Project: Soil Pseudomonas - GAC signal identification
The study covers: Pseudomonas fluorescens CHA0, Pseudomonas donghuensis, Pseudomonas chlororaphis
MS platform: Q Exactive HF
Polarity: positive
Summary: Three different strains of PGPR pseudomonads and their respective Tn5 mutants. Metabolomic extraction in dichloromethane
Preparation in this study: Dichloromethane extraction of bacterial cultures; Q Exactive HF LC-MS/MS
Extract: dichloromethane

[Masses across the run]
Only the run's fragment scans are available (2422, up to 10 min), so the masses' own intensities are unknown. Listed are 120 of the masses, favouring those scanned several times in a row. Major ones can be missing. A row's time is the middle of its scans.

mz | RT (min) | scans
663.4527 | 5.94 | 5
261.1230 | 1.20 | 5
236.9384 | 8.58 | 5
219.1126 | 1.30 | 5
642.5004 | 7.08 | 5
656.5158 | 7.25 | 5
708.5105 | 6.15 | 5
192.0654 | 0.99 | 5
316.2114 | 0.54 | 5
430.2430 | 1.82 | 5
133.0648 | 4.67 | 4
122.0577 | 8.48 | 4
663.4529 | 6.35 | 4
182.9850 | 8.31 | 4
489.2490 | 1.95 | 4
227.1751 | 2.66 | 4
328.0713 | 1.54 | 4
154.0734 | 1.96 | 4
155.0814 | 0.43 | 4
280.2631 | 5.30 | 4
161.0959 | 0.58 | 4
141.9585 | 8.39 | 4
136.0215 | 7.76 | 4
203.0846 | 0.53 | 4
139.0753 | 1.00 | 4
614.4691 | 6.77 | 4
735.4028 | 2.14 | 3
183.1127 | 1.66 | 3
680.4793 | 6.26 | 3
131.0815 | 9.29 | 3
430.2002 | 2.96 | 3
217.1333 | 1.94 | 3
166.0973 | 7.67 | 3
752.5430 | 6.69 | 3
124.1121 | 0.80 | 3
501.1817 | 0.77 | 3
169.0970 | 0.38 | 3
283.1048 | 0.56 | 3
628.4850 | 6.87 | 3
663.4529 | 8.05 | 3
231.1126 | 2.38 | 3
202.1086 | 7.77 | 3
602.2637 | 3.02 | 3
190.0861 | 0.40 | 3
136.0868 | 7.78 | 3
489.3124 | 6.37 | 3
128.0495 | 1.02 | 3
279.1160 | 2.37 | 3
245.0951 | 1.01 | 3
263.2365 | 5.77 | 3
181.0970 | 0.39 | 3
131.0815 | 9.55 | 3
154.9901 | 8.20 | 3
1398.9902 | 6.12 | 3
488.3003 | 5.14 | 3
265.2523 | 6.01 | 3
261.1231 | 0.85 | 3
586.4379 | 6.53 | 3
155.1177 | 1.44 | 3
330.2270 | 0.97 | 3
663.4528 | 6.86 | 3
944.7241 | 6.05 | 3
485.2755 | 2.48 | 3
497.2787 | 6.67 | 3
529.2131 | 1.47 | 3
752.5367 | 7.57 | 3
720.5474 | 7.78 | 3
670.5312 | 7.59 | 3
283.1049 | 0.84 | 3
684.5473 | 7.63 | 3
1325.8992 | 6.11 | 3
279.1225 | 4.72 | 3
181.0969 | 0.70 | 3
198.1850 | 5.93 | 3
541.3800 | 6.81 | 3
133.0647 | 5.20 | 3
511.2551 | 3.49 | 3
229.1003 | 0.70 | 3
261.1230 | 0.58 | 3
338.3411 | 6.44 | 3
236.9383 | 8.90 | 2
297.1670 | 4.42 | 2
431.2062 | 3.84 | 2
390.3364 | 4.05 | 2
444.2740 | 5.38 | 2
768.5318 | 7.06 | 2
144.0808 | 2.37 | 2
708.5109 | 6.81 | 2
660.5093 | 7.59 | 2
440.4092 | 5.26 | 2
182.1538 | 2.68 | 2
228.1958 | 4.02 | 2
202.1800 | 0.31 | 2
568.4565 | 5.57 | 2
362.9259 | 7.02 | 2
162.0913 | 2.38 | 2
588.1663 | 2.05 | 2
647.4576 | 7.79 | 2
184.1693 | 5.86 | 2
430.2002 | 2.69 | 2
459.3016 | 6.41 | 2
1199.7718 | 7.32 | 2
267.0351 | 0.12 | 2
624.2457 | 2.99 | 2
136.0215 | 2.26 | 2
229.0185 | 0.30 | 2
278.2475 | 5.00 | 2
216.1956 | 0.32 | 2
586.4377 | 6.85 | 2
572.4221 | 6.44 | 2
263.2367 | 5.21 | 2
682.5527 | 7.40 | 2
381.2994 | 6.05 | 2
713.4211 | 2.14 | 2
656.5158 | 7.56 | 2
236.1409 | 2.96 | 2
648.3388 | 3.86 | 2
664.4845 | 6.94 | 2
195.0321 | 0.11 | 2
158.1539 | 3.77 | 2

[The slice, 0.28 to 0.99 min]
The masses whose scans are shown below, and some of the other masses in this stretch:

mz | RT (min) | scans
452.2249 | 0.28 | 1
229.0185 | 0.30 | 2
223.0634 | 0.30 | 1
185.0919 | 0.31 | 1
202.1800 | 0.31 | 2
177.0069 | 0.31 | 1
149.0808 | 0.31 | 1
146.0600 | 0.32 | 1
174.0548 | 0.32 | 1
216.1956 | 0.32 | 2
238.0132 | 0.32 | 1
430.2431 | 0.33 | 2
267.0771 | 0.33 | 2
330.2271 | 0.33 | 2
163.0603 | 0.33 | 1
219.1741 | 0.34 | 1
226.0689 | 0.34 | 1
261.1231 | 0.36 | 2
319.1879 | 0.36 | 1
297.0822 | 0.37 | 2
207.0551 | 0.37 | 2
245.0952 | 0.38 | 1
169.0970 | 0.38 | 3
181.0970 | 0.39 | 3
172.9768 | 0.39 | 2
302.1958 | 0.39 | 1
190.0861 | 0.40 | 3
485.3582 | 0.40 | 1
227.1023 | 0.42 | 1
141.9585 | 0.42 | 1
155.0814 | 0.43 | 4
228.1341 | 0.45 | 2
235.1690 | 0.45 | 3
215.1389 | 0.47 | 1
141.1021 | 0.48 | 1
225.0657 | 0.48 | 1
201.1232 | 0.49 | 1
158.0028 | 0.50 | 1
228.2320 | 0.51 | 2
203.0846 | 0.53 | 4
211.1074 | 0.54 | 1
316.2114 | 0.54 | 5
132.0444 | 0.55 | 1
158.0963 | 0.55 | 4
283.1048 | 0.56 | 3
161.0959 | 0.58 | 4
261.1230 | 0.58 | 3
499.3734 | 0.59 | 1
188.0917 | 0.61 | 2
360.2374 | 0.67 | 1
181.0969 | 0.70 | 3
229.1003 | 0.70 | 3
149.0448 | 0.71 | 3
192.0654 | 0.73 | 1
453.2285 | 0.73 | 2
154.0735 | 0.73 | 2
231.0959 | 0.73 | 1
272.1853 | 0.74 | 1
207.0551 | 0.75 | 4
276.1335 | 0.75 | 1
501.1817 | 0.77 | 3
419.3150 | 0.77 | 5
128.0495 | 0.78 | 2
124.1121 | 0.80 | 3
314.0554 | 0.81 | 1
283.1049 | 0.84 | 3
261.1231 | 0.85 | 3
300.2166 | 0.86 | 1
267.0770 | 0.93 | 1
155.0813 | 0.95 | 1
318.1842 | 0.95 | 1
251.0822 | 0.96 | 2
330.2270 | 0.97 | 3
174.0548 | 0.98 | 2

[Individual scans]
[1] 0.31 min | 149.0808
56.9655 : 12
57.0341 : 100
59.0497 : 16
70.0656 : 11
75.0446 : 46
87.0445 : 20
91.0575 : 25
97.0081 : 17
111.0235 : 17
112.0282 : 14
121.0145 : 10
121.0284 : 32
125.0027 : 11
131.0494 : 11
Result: By mass alone: 87.0445 C4H7O2+, 75.0446 C3H7O2+, 70.0656 C4H8N+, 59.0497 C3H7O+. No formula scored well. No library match.

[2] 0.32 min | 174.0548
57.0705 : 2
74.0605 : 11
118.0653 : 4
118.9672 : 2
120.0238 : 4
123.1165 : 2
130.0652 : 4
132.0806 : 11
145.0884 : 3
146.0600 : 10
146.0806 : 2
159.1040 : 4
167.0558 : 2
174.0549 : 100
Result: Ion C10H8NO2+, likely [M+H]+ of C10H7NO2; structure open.

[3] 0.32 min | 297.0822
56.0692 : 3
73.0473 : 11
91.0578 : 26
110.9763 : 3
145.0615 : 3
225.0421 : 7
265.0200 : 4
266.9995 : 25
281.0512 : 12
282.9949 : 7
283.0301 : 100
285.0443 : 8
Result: Reads as iron adduct ion (FeC10H25O4S+). Confidence 0.68.

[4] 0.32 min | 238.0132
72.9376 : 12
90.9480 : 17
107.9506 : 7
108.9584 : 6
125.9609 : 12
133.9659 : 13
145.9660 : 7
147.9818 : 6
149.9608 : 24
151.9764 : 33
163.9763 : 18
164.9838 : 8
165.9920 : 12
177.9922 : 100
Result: Reads as inorganic or metal-containing ion. Confidence 0.80.

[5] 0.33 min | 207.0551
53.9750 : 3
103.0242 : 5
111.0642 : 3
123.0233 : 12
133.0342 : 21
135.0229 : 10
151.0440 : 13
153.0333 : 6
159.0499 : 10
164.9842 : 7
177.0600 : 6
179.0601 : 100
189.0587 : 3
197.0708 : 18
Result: [M+H-H2O]+ of C13H8N2O2, probably phenazine-1-carboxylic acid, O=C(O)c1cccc2nc3ccccc3nc12. Confidence 0.80.
Peak formulas, by exact mass: m/z 179.0601 C12H7N2+ (loss of CO)
Ranked candidates for C13H8N2O2 [M+H-H2O]+: phenazine-1-carboxylic acid, O=C(O)c1cccc2nc3ccccc3nc12, p=80% | phenazin-1-yl formate, O=COc1cccc2nc3ccccc3nc12, p=6% | not listed, p=14%

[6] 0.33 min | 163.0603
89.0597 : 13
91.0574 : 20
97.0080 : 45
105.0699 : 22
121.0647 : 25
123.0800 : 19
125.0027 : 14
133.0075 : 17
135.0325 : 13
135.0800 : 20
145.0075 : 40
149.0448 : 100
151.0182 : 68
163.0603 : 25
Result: Reads as aluminium adduct ion (AlC5H14NOS+). Confidence 0.78.

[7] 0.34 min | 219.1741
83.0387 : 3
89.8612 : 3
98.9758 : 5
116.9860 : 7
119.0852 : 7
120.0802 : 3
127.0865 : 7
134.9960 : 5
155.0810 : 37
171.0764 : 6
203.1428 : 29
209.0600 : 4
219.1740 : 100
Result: Composition C15H23O+; not identified further. A better scan would help confirm this.

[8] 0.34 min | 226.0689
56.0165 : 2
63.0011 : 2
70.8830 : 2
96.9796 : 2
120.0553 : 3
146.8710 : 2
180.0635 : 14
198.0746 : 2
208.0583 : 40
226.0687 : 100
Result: Composition C13H9N2O2+; not identified further. What was isolated is the M+1 isotope of that ion.

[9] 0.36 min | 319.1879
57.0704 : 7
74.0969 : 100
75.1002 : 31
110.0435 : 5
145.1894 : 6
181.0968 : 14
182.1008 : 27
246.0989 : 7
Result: By mass alone: 74.0969 C4H12N+, 57.0704 C4H9+. No formula scored well. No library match.

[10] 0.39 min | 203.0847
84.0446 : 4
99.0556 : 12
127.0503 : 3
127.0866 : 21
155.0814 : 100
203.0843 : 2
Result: Ion C8H15N2O2S+, likely [M+H]+ of C8H14N2O2S; structure open. Confidence 0.83.
Peak formulas, by exact mass: m/z 203.0843 precursor | m/z 155.0814 C7H11N2O2+ (loss of CH4S) | m/z 127.0866 C6H11N2O+ (loss of C2H4OS) | m/z 99.0556 C4H7N2O+
Ranked candidates for C8H14N2O2S [M+H]+: 3-methyl-6-(2-methylsulfanylethyl)piperazine-2,5-dione, CSCCC1NC(=O)C(C)NC1=O (in silico), p=16% | not listed, p=84%

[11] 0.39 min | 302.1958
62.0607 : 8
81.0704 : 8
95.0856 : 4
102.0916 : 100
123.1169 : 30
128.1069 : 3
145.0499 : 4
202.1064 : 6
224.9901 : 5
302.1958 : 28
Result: Ion C15H28NO5+, likely [M+H]+ of C15H27NO5; structure open. Confidence 0.85.
Peak formulas, by exact mass: m/z 302.1958 precursor | m/z 123.1169 C9H15+ | m/z 102.0916 C5H12NO+ | m/z 81.0704 C6H9+ | m/z 62.0607 C2H8NO+
Ranked candidates for C15H27NO5 [M+H]+: CC1(C)CC(OC(=O)CCC(=O)O)CC(C)(C)N1CCO, p=54% | not listed, p=46%

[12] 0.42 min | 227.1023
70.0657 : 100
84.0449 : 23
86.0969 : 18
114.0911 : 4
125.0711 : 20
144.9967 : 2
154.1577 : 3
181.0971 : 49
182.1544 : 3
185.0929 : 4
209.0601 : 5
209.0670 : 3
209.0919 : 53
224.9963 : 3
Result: Tentatively Cyclo(Pro-Glu), O=C(O)CCC1NC(=O)C2CCCN2C1=O or a related isomer (C10H14N2O4, [M+H]+). Confidence 0.62. Class: Carboxylic acids and derivatives.
Peak formulas, by exact mass: m/z 209.0919 C10H13N2O3+ (loss of H2O) | m/z 185.0929 C8H13N2O3+ (loss of C2H2O) | m/z 181.0971 C9H13N2O2+ (loss of CH2O2) | m/z 125.0711 C6H9N2O+ | m/z 114.0911 C6H12NO+ | m/z 86.0969 C5H12N+ | m/z 84.0449 C4H6NO+ | m/z 70.0657 C4H8N+

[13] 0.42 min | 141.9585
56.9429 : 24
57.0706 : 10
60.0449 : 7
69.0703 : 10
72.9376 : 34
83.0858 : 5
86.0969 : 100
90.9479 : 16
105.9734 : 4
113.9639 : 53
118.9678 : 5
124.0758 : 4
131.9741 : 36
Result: Reads as inorganic or metal-containing ion. Confidence 0.80.

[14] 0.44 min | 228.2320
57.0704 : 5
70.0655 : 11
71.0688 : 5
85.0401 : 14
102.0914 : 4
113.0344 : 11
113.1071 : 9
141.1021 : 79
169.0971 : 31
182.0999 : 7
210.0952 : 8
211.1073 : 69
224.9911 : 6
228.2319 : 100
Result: Ion formula probably C14H30NO+. A better scan would help confirm this. Some main peaks are unassigned, so the spectrum may be mixed.

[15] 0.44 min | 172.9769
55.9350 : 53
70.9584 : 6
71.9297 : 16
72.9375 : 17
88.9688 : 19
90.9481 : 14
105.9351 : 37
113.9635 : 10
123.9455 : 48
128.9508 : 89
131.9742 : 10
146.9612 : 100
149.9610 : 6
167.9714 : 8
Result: Reads as inorganic or metal-containing ion. Confidence 0.80.

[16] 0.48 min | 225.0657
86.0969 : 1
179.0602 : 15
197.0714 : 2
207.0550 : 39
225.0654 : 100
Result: [M+H]+ of C13H8N2O2, probably phenazine-1-carboxylic acid, O=C(O)c1cccc2nc3ccccc3nc12. Confidence 0.90. Class: Diazanaphthalenes.
Peak formulas, by exact mass: m/z 225.0654 precursor | m/z 207.0550 C13H7N2O+ (loss of H2O) | m/z 197.0714 C12H9N2O+ (loss of CO) | m/z 179.0602 C12H7N2+ (loss of CH2O2)
Ranked candidates for C13H8N2O2 [M+H]+: phenazine-1-carboxylic acid, O=C(O)c1cccc2nc3ccccc3nc12, p=90% | not listed, p=10%

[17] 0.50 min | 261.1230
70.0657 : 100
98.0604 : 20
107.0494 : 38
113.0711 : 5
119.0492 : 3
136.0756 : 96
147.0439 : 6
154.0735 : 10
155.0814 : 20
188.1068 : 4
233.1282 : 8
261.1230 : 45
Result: cyclo(tyrosyl-prolyl), C14H16N2O3, [M+H]+, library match (level 2). SMILES O=C1C(Cc2ccc(O)cc2)N=C(O)C2CCCN12.
Peak formulas, by exact mass: m/z 261.1230 precursor | m/z 233.1282 C13H17N2O2+ (loss of CO) | m/z 188.1068 C12H14NO+ (loss of C2H3NO2) | m/z 155.0814 C7H11N2O2+ | m/z 154.0735 C7H10N2O2+• | m/z 147.0439 C9H7O2+ | m/z 136.0756 C8H10NO+ tyrosine immonium | m/z 119.0492 C8H7O+ | m/z 113.0711 C5H9N2O+ | m/z 107.0494 C7H7O+ hydroxybenzyl | m/z 98.0604 C5H8NO+ | m/z 70.0657 C4H8N+ pyrrolinium (proline/pyrrolidine immonium)

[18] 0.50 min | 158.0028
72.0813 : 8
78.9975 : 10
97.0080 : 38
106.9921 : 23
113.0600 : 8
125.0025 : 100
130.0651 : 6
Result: No formula scored well. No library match.

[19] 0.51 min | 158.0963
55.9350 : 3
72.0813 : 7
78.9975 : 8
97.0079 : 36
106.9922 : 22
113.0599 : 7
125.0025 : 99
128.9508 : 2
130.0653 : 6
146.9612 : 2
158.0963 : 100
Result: Ion formula probably C11H12N+. The call may need more than this one scan. Some main peaks are unassigned, so the spectrum may be mixed.

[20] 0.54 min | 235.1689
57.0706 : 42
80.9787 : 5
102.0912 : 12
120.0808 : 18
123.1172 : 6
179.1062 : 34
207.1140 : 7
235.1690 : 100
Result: Mass differences fit C4H8 to 179.1062. By mass alone: 123.1172 C9H15+. No formula scored well. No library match.

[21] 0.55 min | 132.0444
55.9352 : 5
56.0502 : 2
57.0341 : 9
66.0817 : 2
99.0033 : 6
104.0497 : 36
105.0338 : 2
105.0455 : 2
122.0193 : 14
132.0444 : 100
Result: Mass differences fit CO to 104.0497. By mass alone: 104.0497 C7H6N+. No formula scored well. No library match.

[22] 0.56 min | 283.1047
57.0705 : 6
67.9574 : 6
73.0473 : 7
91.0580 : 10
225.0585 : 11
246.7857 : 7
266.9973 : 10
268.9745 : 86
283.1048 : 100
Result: Comes out with scan 17, and together they fit one molecule, C14H16N2O3, as [M+H]+ there and [M+Na]+ here. So this ion is probably C14H16N2NaO3+.

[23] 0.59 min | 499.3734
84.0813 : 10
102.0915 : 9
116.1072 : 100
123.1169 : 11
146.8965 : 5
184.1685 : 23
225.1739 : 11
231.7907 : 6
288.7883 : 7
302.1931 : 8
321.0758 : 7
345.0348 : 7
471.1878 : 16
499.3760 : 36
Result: By mass alone: 123.1169 C9H15+, 116.1072 C6H14NO+, 102.0915 C5H12NO+, 84.0813 C5H10N+. Candidate ion formulas, none certain: C27H51N2O6+, score 0.23. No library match.

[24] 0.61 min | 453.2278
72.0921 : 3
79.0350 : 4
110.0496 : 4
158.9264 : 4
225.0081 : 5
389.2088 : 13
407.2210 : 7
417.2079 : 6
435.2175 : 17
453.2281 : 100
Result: Mass differences fit H2O to 435.2175, 2 H2O to 417.2079. No formula scored well. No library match.

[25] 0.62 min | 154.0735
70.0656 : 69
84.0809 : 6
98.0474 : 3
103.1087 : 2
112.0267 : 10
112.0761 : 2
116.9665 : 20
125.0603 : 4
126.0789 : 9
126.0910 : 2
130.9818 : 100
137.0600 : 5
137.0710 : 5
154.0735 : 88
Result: By mass alone: 84.0809 C5H10N+. No formula scored well. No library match.

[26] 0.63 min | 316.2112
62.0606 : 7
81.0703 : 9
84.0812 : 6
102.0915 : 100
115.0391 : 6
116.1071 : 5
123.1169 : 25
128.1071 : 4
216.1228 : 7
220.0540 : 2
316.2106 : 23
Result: Tentatively COC(=O)CCC(=O)OCCN1C(C)(C)CC(O)CC1(C)C or a related isomer (C16H29NO5, [M+H]+). Confidence 0.52. Class: Fatty Acyls.
Peak formulas, by exact mass: m/z 316.2106 precursor | m/z 216.1228 C10H18NO4+ | m/z 128.1071 C7H14NO+ | m/z 123.1169 C9H15+ | m/z 116.1071 C6H14NO+ | m/z 115.0391 C5H7O3+ | m/z 102.0915 C5H12NO+ | m/z 84.0812 C5H10N+ | m/z 81.0703 C6H9+ | m/z 62.0606 C2H8NO+
Ranked candidates for C16H29NO5 [M+H]+: COC(=O)CCC(=O)OCCN1C(C)(C)CC(O)CC1(C)C, p=32% | C=C(CC(=O)OC)OOCCN1C(C)(C)CC(O)CC1(C)C, p=6% | COC(=O)CCC(=O)OCCN1C(C)(C)CCC(O)C1(C)C, p=5% | COC(=O)CCC(=O)OC1CC(C)(C)N(CCO)C(C)(C)C1 (in silico), p=3% | not listed, p=54%

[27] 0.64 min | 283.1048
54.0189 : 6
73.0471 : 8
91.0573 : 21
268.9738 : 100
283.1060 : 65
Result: Elutes with scan 17, and together they fit one molecule, C14H16N2O3, as [M+H]+ there and [M+Na]+ here. That would make the ion C14H16N2NaO3+.

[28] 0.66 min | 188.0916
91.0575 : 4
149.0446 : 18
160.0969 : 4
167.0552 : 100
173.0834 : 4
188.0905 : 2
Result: Reads as siloxane background ion. Confidence 0.95.

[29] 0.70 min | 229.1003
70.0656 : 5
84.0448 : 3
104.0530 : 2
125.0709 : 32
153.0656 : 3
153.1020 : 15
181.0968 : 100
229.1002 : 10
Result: Tentatively cyclo(methionylpropyl), CSCCC1NC(=O)C2CCCN2C1=O or a related isomer (C10H16N2O2S, [M+H]+). Confidence 0.60.
Peak formulas, by exact mass: m/z 229.1002 precursor | m/z 181.0968 C9H13N2O2+ (loss of CH4S) | m/z 153.1020 C8H13N2O+ (loss of C2H4OS) | m/z 125.0709 C6H9N2O+ | m/z 70.0656 C4H8N+

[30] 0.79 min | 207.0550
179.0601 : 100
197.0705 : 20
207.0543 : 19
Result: Best structure, with high confidence: phenazine-1-carboxylic acid, O=C(O)c1cccc2nc3ccccc3nc12 (C13H8N2O2, [M+H-H2O]+). Confidence 0.96.
Peak formulas, by exact mass: m/z 207.0543 precursor | m/z 179.0601 C12H7N2+ (loss of CO)
Ranked candidates for C13H8N2O2 [M+H-H2O]+: phenazine-1-carboxylic acid, O=C(O)c1cccc2nc3ccccc3nc12, p=96% | not listed, p=4%

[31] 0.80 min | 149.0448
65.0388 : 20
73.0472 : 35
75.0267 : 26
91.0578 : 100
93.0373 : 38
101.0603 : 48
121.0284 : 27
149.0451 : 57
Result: By mass alone: 101.0603 C5H9O2+. No formula scored well. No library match.

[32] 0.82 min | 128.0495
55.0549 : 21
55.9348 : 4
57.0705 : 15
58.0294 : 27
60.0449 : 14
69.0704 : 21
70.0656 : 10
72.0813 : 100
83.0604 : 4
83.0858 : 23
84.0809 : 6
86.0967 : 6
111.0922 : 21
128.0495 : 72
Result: Ion formula probably C9H6N+. Another ion of the same compound would help confirm this. Some main peaks are unassigned, so the spectrum may be mixed.

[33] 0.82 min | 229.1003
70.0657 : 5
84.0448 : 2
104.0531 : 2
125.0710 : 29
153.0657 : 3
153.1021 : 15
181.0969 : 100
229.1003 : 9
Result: Composition C10H17N2O2S+; not identified further. Confidence 1.00.
Peak formulas, by exact mass: m/z 229.1003 precursor | m/z 181.0969 C9H13N2O2+ (loss of CH4S) | m/z 153.1021 C8H13N2O+ (loss of C2H4OS) | m/z 125.0710 C6H9N2O+ | m/z 70.0657 C4H8N+

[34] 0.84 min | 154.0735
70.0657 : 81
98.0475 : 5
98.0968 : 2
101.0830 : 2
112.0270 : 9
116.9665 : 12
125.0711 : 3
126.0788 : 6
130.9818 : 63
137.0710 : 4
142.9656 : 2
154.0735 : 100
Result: Mass differences fit C3H6 to 112.0270. By mass alone: 137.0710 C7H9N2O+. No formula scored well. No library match.

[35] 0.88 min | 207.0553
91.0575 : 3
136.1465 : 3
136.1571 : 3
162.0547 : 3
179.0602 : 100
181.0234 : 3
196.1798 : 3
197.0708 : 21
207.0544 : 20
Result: [M+H-H2O]+ of C13H8N2O2; probably phenazine-1-carboxylic acid, O=C(O)c1cccc2nc3ccccc3nc12 or a near isomer. Confidence 0.88.
Peak formulas, by exact mass: m/z 207.0544 precursor | m/z 179.0602 C12H7N2+ (loss of CO)
Ranked candidates for C13H8N2O2 [M+H-H2O]+: phenazine-1-carboxylic acid, O=C(O)c1cccc2nc3ccccc3nc12, p=44% | not listed, p=56%

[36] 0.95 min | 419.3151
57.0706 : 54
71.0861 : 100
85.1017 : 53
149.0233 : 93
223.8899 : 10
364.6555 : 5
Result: Ion C26H43O4+, likely [M+H]+ of C26H42O4; structure open. Confidence 0.98. Class: Benzene and substituted derivatives.
Peak formulas, by exact mass: m/z 149.0233 C8H5O3+ | m/z 85.1017 C6H13+ | m/z 71.0861 C5H11+ | m/z 57.0706 C4H9+

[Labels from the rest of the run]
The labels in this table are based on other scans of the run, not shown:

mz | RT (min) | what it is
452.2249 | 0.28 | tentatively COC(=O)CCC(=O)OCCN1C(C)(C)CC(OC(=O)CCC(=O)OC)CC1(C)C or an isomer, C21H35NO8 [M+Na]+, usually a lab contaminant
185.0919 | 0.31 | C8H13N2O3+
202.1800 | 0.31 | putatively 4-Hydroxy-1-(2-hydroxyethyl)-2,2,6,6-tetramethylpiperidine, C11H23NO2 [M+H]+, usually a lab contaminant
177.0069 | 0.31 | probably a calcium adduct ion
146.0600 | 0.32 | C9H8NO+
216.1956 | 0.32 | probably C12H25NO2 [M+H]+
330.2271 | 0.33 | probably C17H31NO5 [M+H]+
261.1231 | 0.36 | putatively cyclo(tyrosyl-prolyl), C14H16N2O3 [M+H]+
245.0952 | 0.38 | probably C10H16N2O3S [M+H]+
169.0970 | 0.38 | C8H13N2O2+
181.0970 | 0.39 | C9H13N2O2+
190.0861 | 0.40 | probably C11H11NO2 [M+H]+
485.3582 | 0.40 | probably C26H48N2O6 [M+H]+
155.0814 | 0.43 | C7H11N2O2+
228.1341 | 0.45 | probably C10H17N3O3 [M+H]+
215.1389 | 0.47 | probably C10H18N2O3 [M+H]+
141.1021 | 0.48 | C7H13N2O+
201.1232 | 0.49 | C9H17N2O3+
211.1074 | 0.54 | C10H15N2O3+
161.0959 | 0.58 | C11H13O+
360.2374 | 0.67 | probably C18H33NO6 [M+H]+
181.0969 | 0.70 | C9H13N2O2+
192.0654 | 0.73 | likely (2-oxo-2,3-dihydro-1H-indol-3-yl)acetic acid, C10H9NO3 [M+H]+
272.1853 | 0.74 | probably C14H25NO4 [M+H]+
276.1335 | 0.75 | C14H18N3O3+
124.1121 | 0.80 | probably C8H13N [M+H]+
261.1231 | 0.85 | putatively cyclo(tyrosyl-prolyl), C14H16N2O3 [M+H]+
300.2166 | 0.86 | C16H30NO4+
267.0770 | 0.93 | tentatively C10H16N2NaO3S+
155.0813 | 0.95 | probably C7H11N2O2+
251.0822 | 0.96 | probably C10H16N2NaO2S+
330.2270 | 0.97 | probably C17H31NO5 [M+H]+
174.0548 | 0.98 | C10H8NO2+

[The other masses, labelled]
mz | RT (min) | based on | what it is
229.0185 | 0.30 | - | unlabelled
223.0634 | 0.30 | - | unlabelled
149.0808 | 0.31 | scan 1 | unlabelled
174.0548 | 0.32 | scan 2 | probably C10H7NO2 [M+H]+
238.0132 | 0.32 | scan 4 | probably an inorganic or metal-containing ion
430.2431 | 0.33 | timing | probably [M+H]+ of the molecule that gives 452.2249 (C21H35NO8), usually a lab contaminant
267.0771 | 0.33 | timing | probably [M+Na]+ of the molecule that gives 245.0952 (C10H16N2O3S)
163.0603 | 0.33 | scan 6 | probably an aluminium adduct ion
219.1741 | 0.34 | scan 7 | probably C15H23O+
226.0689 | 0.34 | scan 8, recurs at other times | perhaps an isotope peak of C13H9N2O2+ (perhaps background, or a peak's tail)
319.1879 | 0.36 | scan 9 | unlabelled
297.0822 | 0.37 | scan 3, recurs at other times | probably an iron adduct ion (perhaps background, or a peak's tail)
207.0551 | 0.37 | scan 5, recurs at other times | likely phenazine-1-carboxylic acid, C13H8N2O2 [M+H-H2O]+ (perhaps background, or a peak's tail)
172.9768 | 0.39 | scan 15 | probably an inorganic or metal-containing ion
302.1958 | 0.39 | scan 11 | probably C15H27NO5 [M+H]+
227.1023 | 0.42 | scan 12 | tentatively Cyclo(Pro-Glu) or an isomer, C10H14N2O4 [M+H]+
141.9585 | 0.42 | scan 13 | probably an inorganic or metal-containing ion
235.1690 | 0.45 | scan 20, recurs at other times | unlabelled (perhaps background, or a peak's tail)
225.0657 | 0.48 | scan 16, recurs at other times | likely phenazine-1-carboxylic acid, C13H8N2O2 [M+H]+ (perhaps background, or a peak's tail)
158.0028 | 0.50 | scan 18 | unlabelled
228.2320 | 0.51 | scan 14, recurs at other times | tentatively C14H30NO+ (the spectrum may be mixed) (perhaps background, or a peak's tail)
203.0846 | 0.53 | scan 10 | probably C8H14N2O2S [M+H]+
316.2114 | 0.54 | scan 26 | tentatively COC(=O)CCC(=O)OCCN1C(C)(C)CC(O)CC1(C)C or an isomer, C16H29NO5 [M+H]+, usually a lab contaminant
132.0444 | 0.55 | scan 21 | unlabelled
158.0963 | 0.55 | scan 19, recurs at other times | tentatively C11H12N+ (the spectrum may be mixed) (perhaps background, or a peak's tail)
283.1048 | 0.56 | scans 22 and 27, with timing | probably [M+Na]+ of the molecule that gives 261.1230 (putatively cyclo(tyrosyl-prolyl))
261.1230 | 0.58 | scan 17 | putatively cyclo(tyrosyl-prolyl), C14H16N2O3 [M+H]+
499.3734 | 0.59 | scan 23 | unlabelled
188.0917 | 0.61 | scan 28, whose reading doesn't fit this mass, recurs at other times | unlabelled (perhaps background, or a peak's tail)
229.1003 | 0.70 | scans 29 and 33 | tentatively cyclo(methionylpropyl) or an isomer, C10H16N2O2S [M+H]+
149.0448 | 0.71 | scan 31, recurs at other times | unlabelled (perhaps background, or a peak's tail)
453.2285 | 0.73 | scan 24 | unlabelled
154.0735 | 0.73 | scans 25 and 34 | unlabelled
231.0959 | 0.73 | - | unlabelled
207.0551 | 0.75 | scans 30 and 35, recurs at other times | phenazine-1-carboxylic acid, C13H8N2O2 [M+H-H2O]+ (perhaps background, or a peak's tail)
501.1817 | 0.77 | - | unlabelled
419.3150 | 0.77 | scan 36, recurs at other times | probably C26H42O4 [M+H]+ (perhaps background, or a peak's tail)
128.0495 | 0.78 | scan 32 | tentatively C9H6N+ (the spectrum may be mixed)
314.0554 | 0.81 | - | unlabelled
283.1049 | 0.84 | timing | probably [M+Na]+ of the molecule that gives 261.1231 (putatively cyclo(tyrosyl-prolyl))
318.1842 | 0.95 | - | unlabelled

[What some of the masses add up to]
- At 0.28 min, 2 masses probably come from one molecule, tentatively COC(=O)CCC(=O)OCCN1C(C)(C)CC(OC(=O)CCC(=O)OC)CC1(C)C or an isomer (C21H35NO8), usually a lab contaminant: 452.2249 [M+Na]+ and 430.2431 [M+H]+.
- At 0.38 min, 2 masses probably come from one molecule, C10H16N2O3S: 245.0952 [M+H]+ and 267.0771 [M+Na]+.
- At 0.58 min, 2 masses probably come from one molecule, putatively cyclo(tyrosyl-prolyl) (C14H16N2O3): 261.1230 [M+H]+ and 283.1048 [M+Na]+.
- At 0.85 min, 2 masses probably come from one molecule, putatively cyclo(tyrosyl-prolyl) (C14H16N2O3): 261.1231 [M+H]+ and 283.1049 [M+Na]+.